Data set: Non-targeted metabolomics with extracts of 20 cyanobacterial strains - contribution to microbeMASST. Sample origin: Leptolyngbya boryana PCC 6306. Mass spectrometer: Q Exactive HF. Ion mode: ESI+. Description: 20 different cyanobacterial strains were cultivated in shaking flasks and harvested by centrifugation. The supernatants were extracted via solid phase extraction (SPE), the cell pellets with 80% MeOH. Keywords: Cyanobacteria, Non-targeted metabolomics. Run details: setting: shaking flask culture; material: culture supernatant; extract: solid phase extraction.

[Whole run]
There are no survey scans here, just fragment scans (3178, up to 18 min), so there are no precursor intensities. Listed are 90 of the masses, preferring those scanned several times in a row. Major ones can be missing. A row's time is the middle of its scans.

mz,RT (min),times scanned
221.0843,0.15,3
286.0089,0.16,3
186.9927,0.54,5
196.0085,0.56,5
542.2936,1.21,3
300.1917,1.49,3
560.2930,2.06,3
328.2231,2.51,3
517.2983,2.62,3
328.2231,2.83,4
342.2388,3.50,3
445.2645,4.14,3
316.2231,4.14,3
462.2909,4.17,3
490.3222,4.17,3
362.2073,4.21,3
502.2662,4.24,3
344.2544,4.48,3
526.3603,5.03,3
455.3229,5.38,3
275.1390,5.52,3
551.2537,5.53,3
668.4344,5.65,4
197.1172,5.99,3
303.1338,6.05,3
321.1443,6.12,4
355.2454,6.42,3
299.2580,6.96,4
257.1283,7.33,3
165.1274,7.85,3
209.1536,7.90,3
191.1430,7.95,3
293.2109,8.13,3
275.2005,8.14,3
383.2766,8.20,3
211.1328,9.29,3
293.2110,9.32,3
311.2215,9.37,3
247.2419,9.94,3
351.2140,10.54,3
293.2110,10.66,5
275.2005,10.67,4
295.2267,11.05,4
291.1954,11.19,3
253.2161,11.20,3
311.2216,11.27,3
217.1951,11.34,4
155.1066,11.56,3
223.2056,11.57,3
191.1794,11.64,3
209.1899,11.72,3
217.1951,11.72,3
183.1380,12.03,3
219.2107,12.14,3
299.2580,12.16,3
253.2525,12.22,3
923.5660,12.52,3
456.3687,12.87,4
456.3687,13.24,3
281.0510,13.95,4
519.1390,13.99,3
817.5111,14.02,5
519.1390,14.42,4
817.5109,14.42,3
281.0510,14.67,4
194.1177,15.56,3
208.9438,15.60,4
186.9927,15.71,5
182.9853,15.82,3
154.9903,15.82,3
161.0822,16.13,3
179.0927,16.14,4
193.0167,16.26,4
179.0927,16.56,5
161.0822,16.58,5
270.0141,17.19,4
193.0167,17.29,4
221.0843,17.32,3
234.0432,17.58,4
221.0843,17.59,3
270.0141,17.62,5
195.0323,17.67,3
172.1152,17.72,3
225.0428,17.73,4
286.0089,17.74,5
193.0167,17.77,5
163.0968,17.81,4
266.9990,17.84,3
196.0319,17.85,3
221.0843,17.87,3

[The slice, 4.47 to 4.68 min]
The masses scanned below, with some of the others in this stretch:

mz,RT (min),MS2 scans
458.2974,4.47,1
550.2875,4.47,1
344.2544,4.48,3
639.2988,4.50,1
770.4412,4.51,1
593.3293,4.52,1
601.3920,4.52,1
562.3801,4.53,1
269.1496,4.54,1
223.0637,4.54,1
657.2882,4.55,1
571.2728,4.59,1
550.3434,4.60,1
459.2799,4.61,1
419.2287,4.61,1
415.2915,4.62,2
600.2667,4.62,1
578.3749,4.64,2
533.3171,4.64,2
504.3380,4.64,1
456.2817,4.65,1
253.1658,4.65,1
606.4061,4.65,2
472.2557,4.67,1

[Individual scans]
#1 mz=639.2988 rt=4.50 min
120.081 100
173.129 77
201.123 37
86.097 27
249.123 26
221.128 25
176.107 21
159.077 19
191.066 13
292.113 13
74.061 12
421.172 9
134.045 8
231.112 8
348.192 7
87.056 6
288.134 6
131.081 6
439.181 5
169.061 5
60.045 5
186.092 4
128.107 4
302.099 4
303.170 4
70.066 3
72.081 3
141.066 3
Fragments with one fitting formula: 173.129 C8H17N2O2+, 159.077 C6H11N2O3+, 120.081 C8H10N+, 87.056 C3H7N2O+, 86.097 C5H12N+, 74.061 C3H8NO+. Often a marker: 120.081 (phenylalanine immonium), 86.097 (leucine or isoleucine immonium); isomers are possible.

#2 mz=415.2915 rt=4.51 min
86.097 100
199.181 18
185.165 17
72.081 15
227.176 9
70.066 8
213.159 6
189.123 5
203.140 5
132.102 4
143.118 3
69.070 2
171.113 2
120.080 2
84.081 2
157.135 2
C20H39N4O5+; most likely C20H38N4O5 as [M+H]+. No structure assigned.
Peak formulas, by exact mass:
  m/z 70.066 C4H8N+
  m/z 72.081 C4H10N+
  m/z 86.097 C5H12N+
  m/z 185.165 C10H21N2O+
  m/z 189.123 C8H17N2O3+
  m/z 199.181 C11H23N2O+
  m/z 203.140 C9H19N2O3+
  m/z 227.176 C12H23N2O2+

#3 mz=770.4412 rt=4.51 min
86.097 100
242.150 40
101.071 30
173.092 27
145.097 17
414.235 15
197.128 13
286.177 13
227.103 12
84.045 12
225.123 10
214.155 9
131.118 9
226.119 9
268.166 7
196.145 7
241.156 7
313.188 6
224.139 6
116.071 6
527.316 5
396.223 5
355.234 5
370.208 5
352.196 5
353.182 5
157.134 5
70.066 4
Fragments with one fitting formula: 173.092 C7H13N2O3+, 145.097 C6H13N2O2+, 131.118 C6H15N2O+, 116.071 C5H10NO2+, 101.071 C4H9N2O+, 86.097 C5H12N+, 84.045 C4H6NO+. Often a marker: 86.097 (leucine or isoleucine immonium); isomers are possible.

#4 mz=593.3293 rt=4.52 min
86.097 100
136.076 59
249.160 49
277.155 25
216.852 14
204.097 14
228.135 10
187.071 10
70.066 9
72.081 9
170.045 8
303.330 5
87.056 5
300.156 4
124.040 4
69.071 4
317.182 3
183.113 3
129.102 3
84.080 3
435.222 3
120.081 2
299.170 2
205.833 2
The ion is C28H45N6O8+.
Peak formulas, by exact mass:
  m/z 70.066 C4H8N+
  m/z 72.081 C4H10N+
  m/z 86.097 C5H12N+
  m/z 87.056 C3H7N2O+
  m/z 136.076 C8H10NO+
  m/z 170.045 C7H8NO4+
  m/z 187.071 C7H11N2O4+
  m/z 228.135 C10H18N3O3+
  m/z 249.160 C14H21N2O2+
  m/z 300.156 C13H22N3O5+

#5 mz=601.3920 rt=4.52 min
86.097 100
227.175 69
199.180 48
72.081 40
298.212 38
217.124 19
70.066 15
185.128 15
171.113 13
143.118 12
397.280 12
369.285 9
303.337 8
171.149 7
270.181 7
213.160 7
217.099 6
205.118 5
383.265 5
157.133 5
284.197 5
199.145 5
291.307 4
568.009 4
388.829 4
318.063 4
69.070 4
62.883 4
Fragments with one fitting formula: 86.097 C5H12N+, 72.081 C4H10N+, 70.066 C4H8N+. Often a marker: 86.097 (leucine or isoleucine immonium), 70.066 (proline immonium); isomers are possible.

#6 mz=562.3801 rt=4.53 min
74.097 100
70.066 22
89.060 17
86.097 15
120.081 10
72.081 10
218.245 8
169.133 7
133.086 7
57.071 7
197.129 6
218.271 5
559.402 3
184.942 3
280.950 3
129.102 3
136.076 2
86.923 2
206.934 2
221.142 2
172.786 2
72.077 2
Fragments with one fitting formula: 133.086 C6H13O3+, 120.081 C8H10N+, 89.060 C4H9O2+, 86.097 C5H12N+, 74.097 C4H12N+, 72.081 C4H10N+, 70.066 C4H8N+. Often a marker: 89.060 (polyethylene glycol unit), 70.066 (proline immonium); isomers are possible.

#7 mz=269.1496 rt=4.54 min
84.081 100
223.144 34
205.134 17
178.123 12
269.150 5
C13H21N2O4+; most likely C13H20N2O4 as [M+H]+. No structure assigned. Class: Carboxylic acids and derivatives.
Peak formulas, by exact mass:
  m/z 84.081 C5H10N+
  m/z 178.123 C11H16NO+ loss of C2H5NO3
  m/z 205.134 C12H17N2O+ loss of CH2O2 + H2O
  m/z 223.144 C12H19N2O2+ loss of CH2O2
  m/z 269.150 C13H21N2O4+ (precursor)
Possible structures for C13H20N2O4 [M+H]+ (probability):
  C#CC1CCOC1C(=O)NCCCCC(N)C(=O)O: 10%
  not listed: 90%

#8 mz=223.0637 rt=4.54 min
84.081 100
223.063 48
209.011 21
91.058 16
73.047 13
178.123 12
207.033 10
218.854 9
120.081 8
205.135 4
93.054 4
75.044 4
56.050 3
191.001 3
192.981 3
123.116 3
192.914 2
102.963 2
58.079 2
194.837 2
Fragments with one fitting formula: 120.081 C8H10N+, 84.081 C5H10N+. Often a marker: 84.081 (lysine or pipecolate immonium); isomers are possible.

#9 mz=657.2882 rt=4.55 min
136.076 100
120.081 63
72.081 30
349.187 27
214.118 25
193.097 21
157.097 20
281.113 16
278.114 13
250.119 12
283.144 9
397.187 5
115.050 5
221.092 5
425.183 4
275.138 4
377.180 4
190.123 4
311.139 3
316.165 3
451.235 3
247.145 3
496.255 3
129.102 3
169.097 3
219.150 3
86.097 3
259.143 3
Tentative composition C31H41N6O10+.
Peak formulas, by exact mass:
  m/z 72.081 C4H10N+
  m/z 115.050 C4H7N2O2+
  m/z 120.081 C8H10N+
  m/z 136.076 C8H10NO+
  m/z 157.097 C7H13N2O2+
  m/z 193.097 C10H13N2O2+
  m/z 214.118 C9H16N3O3+
  m/z 250.119 C12H16N3O3+
  m/z 278.114 C13H16N3O4+
  m/z 349.187 C16H29O8+

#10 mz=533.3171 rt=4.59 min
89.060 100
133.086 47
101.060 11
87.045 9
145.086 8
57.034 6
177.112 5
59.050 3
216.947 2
[M+H]+ of C23H48O13; a weak lead is OCCOCCOCCOCC(COCCOCCO)(COCCOCCO)COCCOCCO or something close to it.
Peak formulas, by exact mass:
  m/z 57.034 C3H5O+
  m/z 87.045 C4H7O2+
  m/z 89.060 C4H9O2+
  m/z 101.060 C5H9O2+
  m/z 133.086 C6H13O3+
  m/z 145.086 C7H13O3+
  m/z 177.112 C8H17O4+

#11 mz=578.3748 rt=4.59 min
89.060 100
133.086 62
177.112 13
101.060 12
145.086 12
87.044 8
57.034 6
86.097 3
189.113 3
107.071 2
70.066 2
C25H56NO13+; most likely C25H52O13 as [M+NH4]+. No structure assigned.
Peak formulas, by exact mass:
  m/z 57.034 C3H5O+
  m/z 87.044 C4H7O2+
  m/z 89.060 C4H9O2+
  m/z 101.060 C5H9O2+
  m/z 133.086 C6H13O3+
  m/z 145.086 C7H13O3+
  m/z 177.112 C8H17O4+
Possible structures for C25H52O13 [M+NH4]+ (probability):
  COCCOCCOCCOCCOCCOCCOCCOCCOCCOCCOCCOCCO: 19%
  CC(O)COCCOCCOCCOCCOCCOCCOCCOCCOCCOCCOCCO: 11%
  not listed: 70%

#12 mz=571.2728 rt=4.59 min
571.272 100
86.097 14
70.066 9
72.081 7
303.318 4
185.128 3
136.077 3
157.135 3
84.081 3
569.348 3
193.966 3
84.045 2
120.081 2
Appears at about the same time as scan 10, and together they fit one molecule, C23H48O13, as [M+H]+ there and [M+K]+ here. From this scan alone: Fragments with one fitting formula: 136.077 C8H10NO+, 120.081 C8H10N+, 86.097 C5H12N+, 84.081 C5H10N+, 84.045 C4H6NO+, 72.081 C4H10N+, 70.066 C4H8N+. Often a marker: 136.077 (tyrosine immonium), 120.081 (phenylalanine immonium), 86.097 (leucine or isoleucine immonium); isomers are possible.

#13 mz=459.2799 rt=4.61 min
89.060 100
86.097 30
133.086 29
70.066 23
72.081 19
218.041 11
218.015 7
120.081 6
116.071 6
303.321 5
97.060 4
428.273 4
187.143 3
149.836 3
Fragments with one fitting formula: 133.086 C6H13O3+, 120.081 C8H10N+, 116.071 C5H10NO2+, 89.060 C4H9O2+, 86.097 C5H12N+, 72.081 C4H10N+, 70.066 C4H8N+. Often a marker: 133.086 (polyethylene glycol unit), 89.060 (polyethylene glycol unit), 86.097 (leucine or isoleucine immonium); isomers are possible.

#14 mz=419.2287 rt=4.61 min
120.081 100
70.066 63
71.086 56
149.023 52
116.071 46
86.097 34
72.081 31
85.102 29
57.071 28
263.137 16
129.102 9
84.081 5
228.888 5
Fragments with one fitting formula: 149.023 C8H5O3+, 120.081 C8H10N+, 116.071 C5H10NO2+, 86.097 C5H12N+, 85.102 C6H13+, 84.081 C5H10N+, 72.081 C4H10N+, 71.086 C5H11+. Often a marker: 149.023 (phthalate), 120.081 (phenylalanine immonium), 86.097 (leucine or isoleucine immonium); isomers are possible. Formula candidates: C21H31N4O5+, score 0.35.

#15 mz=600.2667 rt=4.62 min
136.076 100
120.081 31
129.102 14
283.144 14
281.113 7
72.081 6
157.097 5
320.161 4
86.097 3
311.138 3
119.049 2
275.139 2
Tentative composition C29H38N5O9+.
Peak formulas, by exact mass:
  m/z 72.081 C4H10N+
  m/z 120.081 C8H10N+
  m/z 129.102 C6H13N2O+
  m/z 136.076 C8H10NO+
  m/z 157.097 C7H13N2O2+
  m/z 283.144 C17H19N2O2+
  m/z 320.161 C16H22N3O4+

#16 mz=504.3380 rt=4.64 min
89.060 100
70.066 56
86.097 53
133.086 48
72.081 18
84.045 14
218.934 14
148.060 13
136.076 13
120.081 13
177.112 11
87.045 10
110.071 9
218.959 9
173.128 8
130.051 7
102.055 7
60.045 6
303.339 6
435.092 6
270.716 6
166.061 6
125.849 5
Tentative composition C22H50NO11+.
Peak formulas, by exact mass:
  m/z 87.045 C4H7O2+
  m/z 89.060 C4H9O2+
  m/z 133.086 C6H13O3+
  m/z 177.112 C8H17O4+

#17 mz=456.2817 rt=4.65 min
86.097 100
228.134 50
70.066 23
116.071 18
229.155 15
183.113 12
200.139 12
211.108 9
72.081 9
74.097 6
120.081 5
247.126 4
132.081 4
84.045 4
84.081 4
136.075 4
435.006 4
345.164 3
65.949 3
C21H38N5O6+; most likely C21H37N5O6 as [M+H]+. No structure assigned.
Peak formulas, by exact mass:
  m/z 70.066 C4H8N+
  m/z 72.081 C4H10N+
  m/z 74.097 C4H12N+
  m/z 86.097 C5H12N+
  m/z 116.071 C5H10NO2+
  m/z 120.081 C8H10N+
  m/z 132.081 C9H10N+
  m/z 183.113 C9H15N2O2+
  m/z 200.139 C9H18N3O2+
  m/z 211.108 C10H15N2O3+
  m/z 228.134 C10H18N3O3+
  m/z 229.155 C11H21N2O3+

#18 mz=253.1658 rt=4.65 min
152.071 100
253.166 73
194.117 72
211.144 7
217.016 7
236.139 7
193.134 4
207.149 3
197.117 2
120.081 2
Tentative composition C12H21N4O2+.
Peak formulas, by exact mass:
  m/z 152.071 C8H10NO2+
  m/z 193.134 C11H17N2O+ loss of CH4N2O
  m/z 194.117 C11H16NO2+ loss of CH5N3
  m/z 211.144 C11H19N2O2+ loss of CH2N2
  m/z 236.139 C12H18N3O2+ loss of NH3
  m/z 253.166 C12H21N4O2+ (precursor)

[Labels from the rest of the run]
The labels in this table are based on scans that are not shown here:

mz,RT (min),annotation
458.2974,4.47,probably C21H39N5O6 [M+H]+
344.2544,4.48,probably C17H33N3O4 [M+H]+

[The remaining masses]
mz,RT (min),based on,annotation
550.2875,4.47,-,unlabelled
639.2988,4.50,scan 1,unlabelled
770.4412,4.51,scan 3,unlabelled
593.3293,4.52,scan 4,C28H45N6O8+
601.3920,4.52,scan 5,unlabelled
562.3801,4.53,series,"likely an ethoxylated polymer, in a series 44.026 Da apart in neutral mass"
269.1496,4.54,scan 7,probably C13H20N2O4 [M+H]+
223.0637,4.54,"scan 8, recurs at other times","unlabelled (perhaps background, or a peak's tail)"
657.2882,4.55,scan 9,tentatively C31H41N6O10+
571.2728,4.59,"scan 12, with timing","probably [M+K]+ of the molecule that gives 533.3171 (tentatively OCCOCCOCCOCC(COCCOCCO)(COCCOCCO)COCCOCCO or an isomer), usually a lab contaminant"
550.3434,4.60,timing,"probably [M+NH4]+ of the molecule that gives 533.3171 (tentatively OCCOCCOCCOCC(COCCOCCO)(COCCOCCO)COCCOCCO or an isomer), usually a lab contaminant"
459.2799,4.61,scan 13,unlabelled
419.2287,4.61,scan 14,unlabelled
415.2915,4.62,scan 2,probably C20H38N4O5 [M+H]+
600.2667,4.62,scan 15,tentatively C29H38N5O9+
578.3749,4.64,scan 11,"probably C25H52O13 [M+NH4]+, in a PEG-type series, so probably a contaminant"
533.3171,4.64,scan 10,"tentatively OCCOCCOCCOCC(COCCOCCO)(COCCOCCO)COCCOCCO or an isomer, C23H48O13 [M+H]+, usually a lab contaminant"
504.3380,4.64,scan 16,tentatively C22H50NO11+
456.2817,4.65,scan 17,probably C21H37N5O6 [M+H]+
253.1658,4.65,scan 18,tentatively C12H21N4O2+
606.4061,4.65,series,"likely an ethoxylated polymer, in a series 44.026 Da apart in neutral mass"
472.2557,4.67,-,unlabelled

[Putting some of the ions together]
- At 4.64 min, 3 masses probably come from one molecule, tentatively OCCOCCOCCOCC(COCCOCCO)(COCCOCCO)COCCOCCO or an isomer (C23H48O13), usually a lab contaminant: 533.3171 [M+H]+, 550.3434 [M+NH4]+ and 571.2728 [M+K]+.